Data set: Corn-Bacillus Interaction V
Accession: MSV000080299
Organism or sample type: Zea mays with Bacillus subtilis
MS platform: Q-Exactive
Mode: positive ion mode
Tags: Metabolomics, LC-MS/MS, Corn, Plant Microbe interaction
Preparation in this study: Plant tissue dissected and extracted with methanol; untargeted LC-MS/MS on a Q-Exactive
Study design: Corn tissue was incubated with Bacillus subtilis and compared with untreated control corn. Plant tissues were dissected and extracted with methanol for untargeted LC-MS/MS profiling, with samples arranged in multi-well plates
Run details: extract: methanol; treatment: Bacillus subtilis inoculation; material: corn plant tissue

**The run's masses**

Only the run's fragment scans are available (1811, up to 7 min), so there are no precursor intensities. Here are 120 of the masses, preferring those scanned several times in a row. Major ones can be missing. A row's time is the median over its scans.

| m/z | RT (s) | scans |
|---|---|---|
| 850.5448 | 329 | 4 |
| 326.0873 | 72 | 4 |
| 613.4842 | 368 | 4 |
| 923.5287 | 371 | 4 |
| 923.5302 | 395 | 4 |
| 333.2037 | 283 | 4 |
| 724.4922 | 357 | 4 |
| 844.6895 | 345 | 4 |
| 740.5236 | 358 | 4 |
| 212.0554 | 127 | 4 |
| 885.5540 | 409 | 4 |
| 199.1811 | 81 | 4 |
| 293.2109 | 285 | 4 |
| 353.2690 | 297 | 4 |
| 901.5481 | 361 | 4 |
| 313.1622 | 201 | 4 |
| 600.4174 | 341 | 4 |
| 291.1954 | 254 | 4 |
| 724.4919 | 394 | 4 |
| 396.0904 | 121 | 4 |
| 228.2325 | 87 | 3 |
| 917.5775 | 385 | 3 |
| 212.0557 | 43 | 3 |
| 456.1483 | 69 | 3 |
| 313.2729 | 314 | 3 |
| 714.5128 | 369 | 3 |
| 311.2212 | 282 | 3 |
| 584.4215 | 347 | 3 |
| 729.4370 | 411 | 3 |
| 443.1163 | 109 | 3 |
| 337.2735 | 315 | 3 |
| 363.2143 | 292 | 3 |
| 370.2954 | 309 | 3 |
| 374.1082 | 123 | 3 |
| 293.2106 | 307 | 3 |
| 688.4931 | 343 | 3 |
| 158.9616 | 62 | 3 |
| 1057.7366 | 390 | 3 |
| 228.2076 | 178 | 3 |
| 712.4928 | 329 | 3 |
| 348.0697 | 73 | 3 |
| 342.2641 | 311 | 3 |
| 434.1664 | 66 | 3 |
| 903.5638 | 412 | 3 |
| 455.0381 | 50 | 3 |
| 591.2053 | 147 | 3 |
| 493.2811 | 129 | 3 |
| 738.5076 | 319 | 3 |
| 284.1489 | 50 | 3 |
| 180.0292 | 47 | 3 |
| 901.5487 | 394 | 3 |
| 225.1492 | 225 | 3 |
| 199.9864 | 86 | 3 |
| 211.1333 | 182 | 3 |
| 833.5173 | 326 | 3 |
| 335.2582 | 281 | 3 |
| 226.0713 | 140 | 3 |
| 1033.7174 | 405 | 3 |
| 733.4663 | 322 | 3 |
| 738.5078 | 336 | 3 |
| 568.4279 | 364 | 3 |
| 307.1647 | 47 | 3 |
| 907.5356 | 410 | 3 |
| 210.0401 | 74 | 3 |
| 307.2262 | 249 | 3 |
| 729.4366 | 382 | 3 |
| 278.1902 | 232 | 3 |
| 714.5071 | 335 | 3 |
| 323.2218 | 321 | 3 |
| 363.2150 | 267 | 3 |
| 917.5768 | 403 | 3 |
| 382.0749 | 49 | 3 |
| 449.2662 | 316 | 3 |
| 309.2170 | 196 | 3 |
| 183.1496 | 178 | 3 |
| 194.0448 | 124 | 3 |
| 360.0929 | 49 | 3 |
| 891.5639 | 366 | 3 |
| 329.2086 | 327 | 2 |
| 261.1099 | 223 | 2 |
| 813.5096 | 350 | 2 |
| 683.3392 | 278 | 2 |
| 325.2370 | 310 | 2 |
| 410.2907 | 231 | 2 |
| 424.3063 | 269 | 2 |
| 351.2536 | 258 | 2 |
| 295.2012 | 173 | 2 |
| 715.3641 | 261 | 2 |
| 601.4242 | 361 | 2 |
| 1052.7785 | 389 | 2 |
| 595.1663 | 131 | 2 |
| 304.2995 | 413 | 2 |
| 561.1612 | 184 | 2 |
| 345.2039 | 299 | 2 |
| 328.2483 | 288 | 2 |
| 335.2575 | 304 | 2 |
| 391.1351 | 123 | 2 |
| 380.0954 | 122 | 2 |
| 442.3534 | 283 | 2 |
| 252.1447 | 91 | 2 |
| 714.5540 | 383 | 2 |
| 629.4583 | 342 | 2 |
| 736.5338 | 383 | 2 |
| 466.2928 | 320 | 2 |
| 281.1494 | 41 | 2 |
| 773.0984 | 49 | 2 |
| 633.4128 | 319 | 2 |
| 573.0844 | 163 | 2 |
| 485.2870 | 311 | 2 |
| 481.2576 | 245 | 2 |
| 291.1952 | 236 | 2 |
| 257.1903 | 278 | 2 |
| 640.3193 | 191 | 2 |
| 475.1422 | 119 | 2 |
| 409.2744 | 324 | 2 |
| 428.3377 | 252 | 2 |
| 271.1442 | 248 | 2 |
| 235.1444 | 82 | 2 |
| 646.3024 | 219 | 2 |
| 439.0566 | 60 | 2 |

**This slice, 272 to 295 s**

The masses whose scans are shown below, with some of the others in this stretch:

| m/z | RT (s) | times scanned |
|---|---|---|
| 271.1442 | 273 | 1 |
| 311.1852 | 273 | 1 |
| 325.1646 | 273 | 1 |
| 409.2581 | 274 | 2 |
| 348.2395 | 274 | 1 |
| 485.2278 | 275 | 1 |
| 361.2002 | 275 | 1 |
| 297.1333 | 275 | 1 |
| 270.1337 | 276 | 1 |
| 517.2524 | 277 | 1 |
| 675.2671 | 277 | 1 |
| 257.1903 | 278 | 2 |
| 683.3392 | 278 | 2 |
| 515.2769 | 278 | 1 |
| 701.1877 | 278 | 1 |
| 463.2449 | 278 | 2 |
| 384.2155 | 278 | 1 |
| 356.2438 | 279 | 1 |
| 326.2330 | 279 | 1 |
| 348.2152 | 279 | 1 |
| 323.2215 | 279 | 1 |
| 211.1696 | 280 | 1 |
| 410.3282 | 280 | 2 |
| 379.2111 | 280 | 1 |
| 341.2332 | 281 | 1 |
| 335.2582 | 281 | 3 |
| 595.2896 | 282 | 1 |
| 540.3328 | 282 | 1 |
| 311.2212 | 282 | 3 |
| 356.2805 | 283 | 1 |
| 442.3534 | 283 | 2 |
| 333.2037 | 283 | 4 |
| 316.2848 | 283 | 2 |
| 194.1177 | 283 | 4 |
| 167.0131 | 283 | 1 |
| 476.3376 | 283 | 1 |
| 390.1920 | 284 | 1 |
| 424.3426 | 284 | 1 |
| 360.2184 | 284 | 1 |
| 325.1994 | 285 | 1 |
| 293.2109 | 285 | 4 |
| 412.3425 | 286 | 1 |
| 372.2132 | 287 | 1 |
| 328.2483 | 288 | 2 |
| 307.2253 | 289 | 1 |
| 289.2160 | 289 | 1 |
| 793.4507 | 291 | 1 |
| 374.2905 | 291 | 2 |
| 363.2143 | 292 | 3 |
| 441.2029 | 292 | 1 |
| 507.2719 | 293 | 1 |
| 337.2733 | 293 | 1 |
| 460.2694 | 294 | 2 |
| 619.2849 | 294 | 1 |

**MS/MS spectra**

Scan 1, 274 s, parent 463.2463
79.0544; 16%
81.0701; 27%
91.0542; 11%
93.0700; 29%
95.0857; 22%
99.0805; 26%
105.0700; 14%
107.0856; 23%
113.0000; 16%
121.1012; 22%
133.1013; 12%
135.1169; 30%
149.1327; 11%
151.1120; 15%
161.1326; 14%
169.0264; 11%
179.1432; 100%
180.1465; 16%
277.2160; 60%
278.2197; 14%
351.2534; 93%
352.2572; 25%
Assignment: Fragments with one fitting formula: 161.1326 C12H17+, 151.1120 C10H15O+, 149.1327 C11H17+, 135.1169 C10H15+, 133.1013 C10H13+, 121.1012 C9H13+, 107.0856 C8H11+, 105.0700 C8H9+, 99.0805 C6H11O+, 95.0857 C7H11+, 93.0700 C7H9+, 91.0542 C7H7+, 81.0701 C6H9+, 79.0544 C6H7+. No confident formula. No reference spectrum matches.

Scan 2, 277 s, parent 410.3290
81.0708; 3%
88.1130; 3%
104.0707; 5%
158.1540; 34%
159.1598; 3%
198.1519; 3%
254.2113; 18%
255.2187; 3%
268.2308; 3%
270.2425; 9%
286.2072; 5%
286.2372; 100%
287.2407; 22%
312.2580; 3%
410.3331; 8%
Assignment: Ion formula probably C24H44NO4+. A better scan would help confirm this.
Peak assignments: m/z 286.2372 C16H32NO3+ | m/z 270.2425 C16H32NO2+ | m/z 254.2113 C15H28NO2+ | m/z 158.1540 C9H20NO+ | m/z 104.0707 C4H10NO2+

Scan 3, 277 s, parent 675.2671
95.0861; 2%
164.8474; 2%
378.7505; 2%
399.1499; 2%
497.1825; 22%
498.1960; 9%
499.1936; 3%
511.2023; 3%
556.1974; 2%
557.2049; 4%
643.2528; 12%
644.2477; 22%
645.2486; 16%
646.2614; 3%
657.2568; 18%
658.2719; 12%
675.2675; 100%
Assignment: Precursor loses H2O to 657.2568. Fragments with one fitting formula: 95.0861 C7H11+. Tentative formulas, best first: C38H40N2NaO8+ 0.41. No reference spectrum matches.

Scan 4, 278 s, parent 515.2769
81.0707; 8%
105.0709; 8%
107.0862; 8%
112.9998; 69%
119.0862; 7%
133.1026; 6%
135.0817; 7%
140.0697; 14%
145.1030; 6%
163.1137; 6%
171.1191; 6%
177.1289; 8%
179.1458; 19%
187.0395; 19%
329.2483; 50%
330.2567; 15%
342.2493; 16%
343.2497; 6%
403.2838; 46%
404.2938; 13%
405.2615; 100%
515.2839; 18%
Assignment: Fragments with one fitting formula: 119.0862 C9H11+, 107.0862 C8H11+, 81.0707 C6H9+. No confident formula. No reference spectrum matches.

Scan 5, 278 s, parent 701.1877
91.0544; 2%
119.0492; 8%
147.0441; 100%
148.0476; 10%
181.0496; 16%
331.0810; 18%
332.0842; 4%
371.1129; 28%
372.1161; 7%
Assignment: Tentative formulas, best first: C25H37N2O21+ 0.14. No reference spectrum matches.

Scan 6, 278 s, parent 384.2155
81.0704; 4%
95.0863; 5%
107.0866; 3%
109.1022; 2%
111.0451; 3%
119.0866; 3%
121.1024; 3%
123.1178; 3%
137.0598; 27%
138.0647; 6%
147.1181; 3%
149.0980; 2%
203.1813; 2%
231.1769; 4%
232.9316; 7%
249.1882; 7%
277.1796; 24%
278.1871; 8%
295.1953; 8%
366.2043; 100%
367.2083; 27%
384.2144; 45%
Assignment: Likely formula C21H31NO4 ([M+Na]+, ion C21H31NNaO4+). A better scan would help confirm this.
Peak assignments: m/z 384.2144 C21H31NNaO4+ precursor | m/z 366.2043 C21H29NNaO3+ loss of H2O | m/z 278.1871 C18H25NNa+ | m/z 277.1796 C17H25O3+ | m/z 137.0598 C8H9O2+ | m/z 95.0863 C7H11+ | m/z 81.0704 C6H9+

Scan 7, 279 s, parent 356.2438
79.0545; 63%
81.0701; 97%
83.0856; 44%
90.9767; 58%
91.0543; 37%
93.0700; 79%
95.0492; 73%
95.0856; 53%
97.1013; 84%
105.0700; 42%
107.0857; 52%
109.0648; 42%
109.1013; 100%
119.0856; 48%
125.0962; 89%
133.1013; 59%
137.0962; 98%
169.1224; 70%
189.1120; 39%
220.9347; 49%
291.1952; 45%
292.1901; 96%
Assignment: Composition C19H34NO5+; not identified further.
Peak assignments: m/z 292.1901 C17H26NO3+ | m/z 291.1952 C18H27O3+ | m/z 189.1120 C9H17O4+ | m/z 169.1224 C10H17O2+ | m/z 137.0962 C9H13O+ | m/z 133.1013 C10H13+ | m/z 125.0962 C8H13O+ | m/z 119.0856 C9H11+ | m/z 109.1013 C8H13+ | m/z 109.0648 C7H9O+ | m/z 107.0857 C8H11+ | m/z 105.0700 C8H9+ | m/z 97.1013 C7H13+ | m/z 95.0856 C7H11+ | m/z 95.0492 C6H7O+ | m/z 93.0700 C7H9+ | m/z 91.0543 C7H7+ | m/z 83.0856 C6H11+ | m/z 81.0701 C6H9+ | m/z 79.0545 C6H7+

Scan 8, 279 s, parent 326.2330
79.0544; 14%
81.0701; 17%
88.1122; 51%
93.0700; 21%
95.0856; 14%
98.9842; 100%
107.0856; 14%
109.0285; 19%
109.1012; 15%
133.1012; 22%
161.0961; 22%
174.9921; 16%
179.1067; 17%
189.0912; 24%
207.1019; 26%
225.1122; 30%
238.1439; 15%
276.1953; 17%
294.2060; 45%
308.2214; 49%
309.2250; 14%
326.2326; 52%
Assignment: Likely formula C18H31NO4 ([M+H]+, ion C18H32NO4+).
Peak assignments: m/z 326.2326 C18H32NO4+ precursor | m/z 308.2214 C18H30NO3+ loss of H2O | m/z 294.2060 C17H28NO3+ loss of CH4O | m/z 276.1953 C17H26NO2+ | m/z 238.1439 C13H20NO3+ loss of C5H12O | m/z 225.1122 C12H17O4+ | m/z 179.1067 C11H15O2+ | m/z 161.0961 C11H13O+ | m/z 133.1012 C10H13+ | m/z 109.1012 C8H13+ | m/z 109.0285 C6H5O2+ | m/z 107.0856 C8H11+ | m/z 95.0856 C7H11+ | m/z 93.0700 C7H9+ | m/z 88.1122 C5H14N+ | m/z 81.0701 C6H9+ | m/z 79.0544 C6H7+

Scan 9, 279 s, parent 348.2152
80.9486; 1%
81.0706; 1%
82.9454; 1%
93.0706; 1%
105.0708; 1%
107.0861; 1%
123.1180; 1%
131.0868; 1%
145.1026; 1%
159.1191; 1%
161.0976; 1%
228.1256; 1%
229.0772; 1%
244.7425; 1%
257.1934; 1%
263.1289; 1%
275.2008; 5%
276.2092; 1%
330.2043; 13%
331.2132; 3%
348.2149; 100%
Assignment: Appears at about the same time as scan 8, and together they fit one molecule, C18H31NO4, as [M+H]+ there and [M+Na]+ here. So this ion is probably C18H31NNaO4+.
Peak assignments: m/z 348.2149 C18H31NNaO4+ precursor | m/z 331.2132 C18H30NNaO3+• | m/z 330.2043 C18H29NNaO3+ loss of H2O | m/z 275.2008 C18H27O2+ | m/z 107.0861 C8H11+ | m/z 105.0708 C8H9+ | m/z 93.0706 C7H9+ | m/z 81.0706 C6H9+

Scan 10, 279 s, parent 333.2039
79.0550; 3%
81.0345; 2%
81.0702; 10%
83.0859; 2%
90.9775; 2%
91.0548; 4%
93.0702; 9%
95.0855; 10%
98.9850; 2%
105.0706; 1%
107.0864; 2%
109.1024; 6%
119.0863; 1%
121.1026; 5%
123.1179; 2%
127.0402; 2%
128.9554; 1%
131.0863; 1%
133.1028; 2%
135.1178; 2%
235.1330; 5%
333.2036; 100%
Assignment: Ion formula probably C18H30NaO4+.
Peak assignments: m/z 333.2036 C18H30NaO4+ precursor | m/z 235.1330 C14H19O3+ | m/z 135.1178 C10H15+ | m/z 131.0863 C10H11+ | m/z 123.1179 C9H15+ | m/z 119.0863 C9H11+ | m/z 107.0864 C8H11+ | m/z 105.0706 C8H9+ | m/z 95.0855 C7H11+ | m/z 93.0702 C7H9+ | m/z 91.0548 C7H7+ | m/z 83.0859 C6H11+ | m/z 81.0702 C6H9+ | m/z 81.0345 C5H5O+ | m/z 79.0550 C6H7+

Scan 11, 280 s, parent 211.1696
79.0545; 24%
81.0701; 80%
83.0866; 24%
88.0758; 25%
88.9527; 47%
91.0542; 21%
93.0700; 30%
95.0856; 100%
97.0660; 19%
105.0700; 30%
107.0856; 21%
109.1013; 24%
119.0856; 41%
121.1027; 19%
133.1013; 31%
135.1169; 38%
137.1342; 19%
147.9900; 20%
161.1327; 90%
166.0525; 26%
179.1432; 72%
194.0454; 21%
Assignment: A weak lead: FA 12:2 methyl ester, C13H22O2, [M+H]+.
Peak assignments: m/z 179.1432 C12H19O+ loss of CH4O | m/z 161.1327 C12H17+ | m/z 135.1169 C10H15+ loss of C3H8O2 | m/z 133.1013 C10H13+ | m/z 109.1013 C8H13+ | m/z 107.0856 C8H11+ | m/z 105.0700 C8H9+ | m/z 95.0856 C7H11+ | m/z 93.0700 C7H9+ | m/z 91.0542 C7H7+ | m/z 83.0866 C6H11+ | m/z 81.0701 C6H9+ | m/z 79.0545 C6H7+

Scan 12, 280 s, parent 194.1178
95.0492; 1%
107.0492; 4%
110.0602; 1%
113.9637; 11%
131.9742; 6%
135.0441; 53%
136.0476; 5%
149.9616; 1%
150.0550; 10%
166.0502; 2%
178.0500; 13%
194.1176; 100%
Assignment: Likely formula C11H15NO2 ([M+H]+, ion C11H16NO2+).
Peak assignments: m/z 194.1176 C11H16NO2+ precursor | m/z 150.0550 C8H8NO2+ loss of C3H8 | m/z 135.0441 C8H7O2+ loss of C3H9N | m/z 107.0492 C7H7O+ loss of C4H9NO

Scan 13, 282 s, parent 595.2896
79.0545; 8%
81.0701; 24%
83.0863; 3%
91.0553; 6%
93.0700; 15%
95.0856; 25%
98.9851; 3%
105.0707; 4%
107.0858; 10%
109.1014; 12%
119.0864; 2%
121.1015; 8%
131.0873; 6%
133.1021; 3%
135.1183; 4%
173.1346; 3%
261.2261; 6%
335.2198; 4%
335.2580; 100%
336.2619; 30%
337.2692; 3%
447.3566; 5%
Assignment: Probably LPI 18:3, C27H47O12P, as [M+H]+.
Peak assignments: m/z 335.2580 C21H35O3+ | m/z 121.1015 C9H13+ | m/z 109.1014 C8H13+ | m/z 107.0858 C8H11+ | m/z 105.0707 C8H9+ | m/z 95.0856 C7H11+ | m/z 93.0700 C7H9+ | m/z 81.0701 C6H9+ | m/z 79.0545 C6H7+

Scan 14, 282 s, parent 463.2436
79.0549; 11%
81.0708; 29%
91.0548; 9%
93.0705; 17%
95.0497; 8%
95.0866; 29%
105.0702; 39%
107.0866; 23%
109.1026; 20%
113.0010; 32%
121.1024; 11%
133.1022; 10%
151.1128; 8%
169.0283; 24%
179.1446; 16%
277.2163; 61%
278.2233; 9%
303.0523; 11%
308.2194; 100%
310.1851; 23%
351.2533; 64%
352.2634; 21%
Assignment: Fragments with one fitting formula: 105.0702 C8H9+, 95.0497 C6H7O+, 93.0705 C7H9+, 91.0548 C7H7+, 79.0549 C6H7+. No confident formula. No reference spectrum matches.

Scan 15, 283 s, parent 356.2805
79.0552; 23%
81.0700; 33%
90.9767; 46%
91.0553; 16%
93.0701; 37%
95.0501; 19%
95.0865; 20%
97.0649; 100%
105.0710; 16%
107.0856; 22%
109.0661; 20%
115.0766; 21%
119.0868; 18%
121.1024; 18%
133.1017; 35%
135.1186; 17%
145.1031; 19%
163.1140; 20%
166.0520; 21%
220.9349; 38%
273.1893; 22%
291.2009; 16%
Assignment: Ion formula probably C20H38NO4+. A better scan would help confirm this.

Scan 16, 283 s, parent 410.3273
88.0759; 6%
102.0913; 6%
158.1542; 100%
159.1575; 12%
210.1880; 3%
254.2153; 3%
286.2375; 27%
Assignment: Likely formula C24H43NO4 ([M+H]+, ion C24H44NO4+). A better scan would help confirm this.
Peak assignments: m/z 286.2375 C16H32NO3+ | m/z 158.1542 C9H20NO+ | m/z 102.0913 C5H12NO+ | m/z 88.0759 C4H10NO+

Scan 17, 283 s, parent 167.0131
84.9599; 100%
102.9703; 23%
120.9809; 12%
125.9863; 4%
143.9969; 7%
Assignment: Reads as inorganic or metal-containing ion.

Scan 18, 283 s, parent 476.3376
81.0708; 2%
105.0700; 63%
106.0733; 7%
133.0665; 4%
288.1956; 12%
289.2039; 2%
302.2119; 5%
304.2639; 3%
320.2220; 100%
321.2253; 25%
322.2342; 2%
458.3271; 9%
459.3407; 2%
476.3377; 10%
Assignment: Ion formula probably C28H46NO5+. A better scan would help confirm this.
Peak assignments: m/z 476.3377 C28H46NO5+ precursor | m/z 458.3271 C28H44NO4+ loss of H2O | m/z 320.2220 C19H30NO3+ | m/z 302.2119 C19H28NO2+ | m/z 288.1956 C18H26NO2+ | m/z 105.0700 C8H9+

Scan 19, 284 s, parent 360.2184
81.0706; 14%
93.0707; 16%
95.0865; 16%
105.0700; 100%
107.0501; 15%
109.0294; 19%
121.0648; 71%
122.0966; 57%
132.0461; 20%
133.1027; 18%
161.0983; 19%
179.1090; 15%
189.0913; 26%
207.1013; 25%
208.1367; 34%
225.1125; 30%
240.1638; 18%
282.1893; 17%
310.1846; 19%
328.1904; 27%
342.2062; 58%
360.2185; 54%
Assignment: Fragments with one fitting formula: 122.0966 C8H12N+, 121.0648 C8H9O+, 105.0700 C8H9+, 93.0707 C7H9+, 81.0706 C6H9+. No confident formula. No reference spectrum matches.

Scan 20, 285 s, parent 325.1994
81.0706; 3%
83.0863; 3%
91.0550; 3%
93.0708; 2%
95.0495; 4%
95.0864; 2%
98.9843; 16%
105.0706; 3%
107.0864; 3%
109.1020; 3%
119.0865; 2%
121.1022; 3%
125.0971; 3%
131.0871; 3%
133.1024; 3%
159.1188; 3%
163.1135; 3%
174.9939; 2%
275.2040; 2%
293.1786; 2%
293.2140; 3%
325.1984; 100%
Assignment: Fragments with one fitting formula: 109.1020 C8H13+, 107.0864 C8H11+, 105.0706 C8H9+, 95.0864 C7H11+, 95.0495 C6H7O+, 93.0708 C7H9+, 91.0550 C7H7+, 83.0863 C6H11+, 81.0706 C6H9+. Often a marker: 91.0550 (benzyl or tropylium); isomers are possible. No confident formula. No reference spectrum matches.

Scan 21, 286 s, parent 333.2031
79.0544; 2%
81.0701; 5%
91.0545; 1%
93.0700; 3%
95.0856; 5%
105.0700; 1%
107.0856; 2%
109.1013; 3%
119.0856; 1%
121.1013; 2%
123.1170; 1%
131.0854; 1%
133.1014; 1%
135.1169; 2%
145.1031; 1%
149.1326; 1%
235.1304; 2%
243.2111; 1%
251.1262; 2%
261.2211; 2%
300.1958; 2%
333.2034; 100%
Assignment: Ion formula probably C18H30NaO4+.
Peak assignments: m/z 333.2034 C18H30NaO4+ precursor | m/z 251.1262 C12H20NaO4+ loss of C6H10 | m/z 235.1304 C12H20NaO3+ loss of C6H10O | m/z 149.1326 C11H17+ | m/z 135.1169 C10H15+ | m/z 133.1014 C10H13+ | m/z 131.0854 C10H11+ | m/z 123.1170 C9H15+ | m/z 121.1013 C9H13+ | m/z 119.0856 C9H11+ | m/z 109.1013 C8H13+ | m/z 107.0856 C8H11+ | m/z 105.0700 C8H9+ | m/z 95.0856 C7H11+ | m/z 93.0700 C7H9+ | m/z 91.0545 C7H7+ | m/z 81.0701 C6H9+ | m/z 79.0544 C6H7+

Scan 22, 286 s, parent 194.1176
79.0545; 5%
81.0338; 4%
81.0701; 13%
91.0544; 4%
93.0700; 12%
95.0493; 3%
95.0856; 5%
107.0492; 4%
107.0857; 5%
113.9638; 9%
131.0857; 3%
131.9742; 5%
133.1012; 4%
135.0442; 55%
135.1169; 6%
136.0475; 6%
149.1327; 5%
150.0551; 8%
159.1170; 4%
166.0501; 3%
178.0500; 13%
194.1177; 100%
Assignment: Likely formula C11H15NO2 ([M+H]+, ion C11H16NO2+).
Candidates for C11H15NO2 [M+H]+, with the chance of each: 1,3-Benzodioxolylbutanamine, CCC(N)Cc1ccc2c(c1)OCO2, p=0.14 | 1-isocyanato-3-methyl-2-oxatricyclo[3.3.1.13,7]decane, CC12CC3CC(C1)CC(N=C=O)(C3)O2, p=0.04 | CNC(C)Cc1cccc(C(=O)O)c1 (in silico), p=0.04 | not listed, p=0.78
Peak assignments: m/z 194.1177 C11H16NO2+ precursor | m/z 150.0551 C8H8NO2+ loss of C3H8 | m/z 135.1169 C10H15+ loss of CHNO2 | m/z 135.0442 C8H7O2+ loss of C3H9N | m/z 133.1012 C10H13+ loss of CH3NO2 | m/z 131.0857 C10H11+ loss of CH5NO2 | m/z 107.0857 C8H11+ loss of C3H5NO2 | m/z 107.0492 C7H7O+ loss of C4H9NO | m/z 95.0856 C7H11+ loss of C4H5NO2 | m/z 95.0493 C6H7O+ loss of C5H9NO | m/z 93.0700 C7H9+ | m/z 91.0544 C7H7+ | m/z 81.0701 C6H9+ | m/z 81.0338 C5H5O+ | m/z 79.0545 C6H7+

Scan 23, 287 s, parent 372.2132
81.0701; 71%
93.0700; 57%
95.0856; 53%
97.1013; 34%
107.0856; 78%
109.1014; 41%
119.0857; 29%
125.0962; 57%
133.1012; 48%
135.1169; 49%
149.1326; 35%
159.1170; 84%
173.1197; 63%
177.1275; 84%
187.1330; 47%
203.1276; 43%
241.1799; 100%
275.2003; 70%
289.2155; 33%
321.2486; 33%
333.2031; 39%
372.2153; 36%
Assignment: Fragments with one fitting formula: 159.1170 C12H15+, 149.1326 C11H17+, 135.1169 C10H15+, 133.1012 C10H13+, 125.0962 C8H13O+, 119.0857 C9H11+, 109.1014 C8H13+, 107.0856 C8H11+, 97.1013 C7H13+, 95.0856 C7H11+, 93.0700 C7H9+, 81.0701 C6H9+. Tentative formulas, best first: C17H30N3O6+ 0.46. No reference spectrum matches.

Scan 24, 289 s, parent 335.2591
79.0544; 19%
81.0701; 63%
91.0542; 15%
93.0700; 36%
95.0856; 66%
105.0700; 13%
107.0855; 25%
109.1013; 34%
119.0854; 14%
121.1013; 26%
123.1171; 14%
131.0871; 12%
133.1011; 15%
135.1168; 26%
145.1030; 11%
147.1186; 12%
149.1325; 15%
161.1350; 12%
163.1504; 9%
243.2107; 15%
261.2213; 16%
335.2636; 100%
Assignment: Fragments with one fitting formula: 149.1325 C11H17+, 135.1168 C10H15+, 133.1011 C10H13+, 123.1171 C9H15+, 121.1013 C9H13+, 119.0854 C9H11+, 109.1013 C8H13+, 107.0855 C8H11+, 105.0700 C8H9+, 95.0856 C7H11+, 93.0700 C7H9+, 91.0542 C7H7+, 81.0701 C6H9+, 79.0544 C6H7+. Often a marker: 91.0542 (benzyl or tropylium); isomers are possible. Tentative formulas, best first: C21H35O3+ 0.49. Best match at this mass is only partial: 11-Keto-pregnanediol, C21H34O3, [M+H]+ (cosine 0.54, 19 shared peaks).

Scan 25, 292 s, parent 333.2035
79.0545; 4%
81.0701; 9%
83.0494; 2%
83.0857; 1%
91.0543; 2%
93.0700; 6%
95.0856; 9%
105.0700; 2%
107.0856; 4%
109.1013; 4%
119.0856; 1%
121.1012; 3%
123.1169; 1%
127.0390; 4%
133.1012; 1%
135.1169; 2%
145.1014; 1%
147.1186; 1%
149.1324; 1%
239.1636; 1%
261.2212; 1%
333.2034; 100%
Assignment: Ion formula probably C18H30NaO4+.
Peak assignments: m/z 333.2034 C18H30NaO4+ precursor | m/z 239.1636 C14H23O3+ loss of C4H7NaO | m/z 149.1324 C11H17+ | m/z 145.1014 C11H13+ | m/z 135.1169 C10H15+ | m/z 133.1012 C10H13+ | m/z 127.0390 C6H7O3+ | m/z 123.1169 C9H15+ | m/z 121.1012 C9H13+ | m/z 119.0856 C9H11+ | m/z 109.1013 C8H13+ | m/z 107.0856 C8H11+ | m/z 105.0700 C8H9+ | m/z 95.0856 C7H11+ | m/z 93.0700 C7H9+ | m/z 91.0543 C7H7+ | m/z 83.0857 C6H11+ | m/z 83.0494 C5H7O+ | m/z 81.0701 C6H9+ | m/z 79.0545 C6H7+

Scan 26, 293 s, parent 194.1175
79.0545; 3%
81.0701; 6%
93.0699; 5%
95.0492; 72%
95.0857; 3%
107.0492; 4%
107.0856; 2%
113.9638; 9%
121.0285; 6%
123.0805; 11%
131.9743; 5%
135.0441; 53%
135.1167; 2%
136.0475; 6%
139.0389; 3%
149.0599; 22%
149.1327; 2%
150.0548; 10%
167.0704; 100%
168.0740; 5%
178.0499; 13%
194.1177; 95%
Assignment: Likely formula C11H15NO2 ([M+H]+, ion C11H16NO2+).
Peak assignments: m/z 194.1177 C11H16NO2+ precursor | m/z 150.0548 C8H8NO2+ loss of C3H8 | m/z 149.0599 C9H9O2+ loss of C2H7N | m/z 135.0441 C8H7O2+ loss of C3H9N | m/z 123.0805 C8H11O+ loss of C3H5NO | m/z 121.0285 C7H5O2+ loss of C4H11N | m/z 95.0492 C6H7O+ loss of C5H9NO | m/z 93.0699 C7H9+ | m/z 81.0701 C6H9+

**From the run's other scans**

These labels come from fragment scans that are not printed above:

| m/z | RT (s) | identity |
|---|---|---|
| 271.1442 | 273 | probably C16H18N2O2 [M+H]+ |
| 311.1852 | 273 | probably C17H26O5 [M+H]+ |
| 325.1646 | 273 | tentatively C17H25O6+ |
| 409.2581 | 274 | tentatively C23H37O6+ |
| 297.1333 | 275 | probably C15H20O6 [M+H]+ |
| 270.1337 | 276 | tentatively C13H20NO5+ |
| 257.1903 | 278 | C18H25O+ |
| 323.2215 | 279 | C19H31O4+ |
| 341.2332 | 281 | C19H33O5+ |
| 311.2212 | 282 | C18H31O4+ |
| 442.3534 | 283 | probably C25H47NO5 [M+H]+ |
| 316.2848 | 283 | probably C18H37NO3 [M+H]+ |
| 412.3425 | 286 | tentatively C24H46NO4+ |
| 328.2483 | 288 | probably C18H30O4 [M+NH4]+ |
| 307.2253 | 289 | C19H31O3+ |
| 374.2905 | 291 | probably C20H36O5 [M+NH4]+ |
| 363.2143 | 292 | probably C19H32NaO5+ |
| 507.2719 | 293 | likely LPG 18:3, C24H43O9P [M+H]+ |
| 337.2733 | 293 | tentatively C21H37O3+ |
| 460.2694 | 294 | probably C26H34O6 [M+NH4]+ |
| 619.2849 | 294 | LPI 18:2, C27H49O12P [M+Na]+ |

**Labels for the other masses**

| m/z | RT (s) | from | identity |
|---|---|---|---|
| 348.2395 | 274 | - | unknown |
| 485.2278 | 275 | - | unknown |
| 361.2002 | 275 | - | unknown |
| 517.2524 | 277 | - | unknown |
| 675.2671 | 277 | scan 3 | unknown |
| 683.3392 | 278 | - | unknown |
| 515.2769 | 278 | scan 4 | unknown |
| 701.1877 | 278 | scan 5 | unknown |
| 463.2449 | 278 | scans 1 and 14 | unknown |
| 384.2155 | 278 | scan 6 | probably C21H31NO4 [M+Na]+ |
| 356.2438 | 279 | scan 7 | C19H34NO5+ |
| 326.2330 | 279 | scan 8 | probably C18H31NO4 [M+H]+ |
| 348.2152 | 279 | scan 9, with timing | probably [M+Na]+ of the molecule that gives 326.2330 (C18H31NO4) |
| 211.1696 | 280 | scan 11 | tentatively FA 12:2 methyl ester, C13H22O2 [M+H]+ |
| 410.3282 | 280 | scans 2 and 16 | probably C24H43NO4 [M+H]+ |
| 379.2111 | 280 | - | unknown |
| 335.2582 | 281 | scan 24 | unknown |
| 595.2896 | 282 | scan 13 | likely LPI 18:3, C27H47O12P [M+H]+ |
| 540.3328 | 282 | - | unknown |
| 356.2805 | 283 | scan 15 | tentatively C20H38NO4+ |
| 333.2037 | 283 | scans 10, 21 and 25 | tentatively C18H30NaO4+ |
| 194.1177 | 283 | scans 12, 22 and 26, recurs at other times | probably C11H15NO2 [M+H]+ (perhaps background, or a peak's tail) |
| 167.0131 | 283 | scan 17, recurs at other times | probably an inorganic or metal-containing ion (perhaps background, or a peak's tail) |
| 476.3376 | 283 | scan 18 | tentatively C28H46NO5+ |
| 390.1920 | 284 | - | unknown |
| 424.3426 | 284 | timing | probably [M+H-H2O]+ of the molecule that gives 442.3534 (C25H47NO5) |
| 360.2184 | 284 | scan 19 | unknown |
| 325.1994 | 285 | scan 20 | unknown |
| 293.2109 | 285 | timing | probably [M+H-H2O]+ of the molecule that gives 328.2483 (C18H30O4) |
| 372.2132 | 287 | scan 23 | unknown |
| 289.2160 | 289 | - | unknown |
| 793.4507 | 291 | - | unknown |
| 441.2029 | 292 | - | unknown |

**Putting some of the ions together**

- At 279 s, 2 masses probably come from one molecule, C18H31NO4: 326.2330 [M+H]+ and 348.2152 [M+Na]+.
- At 283 s, 2 masses probably come from one molecule, C25H47NO5: 442.3534 [M+H]+ and 424.3426 [M+H-H2O]+.
- At 288 s, 2 masses probably come from one molecule, C18H30O4: 328.2483 [M+NH4]+ and 293.2109 [M+H-H2O]+.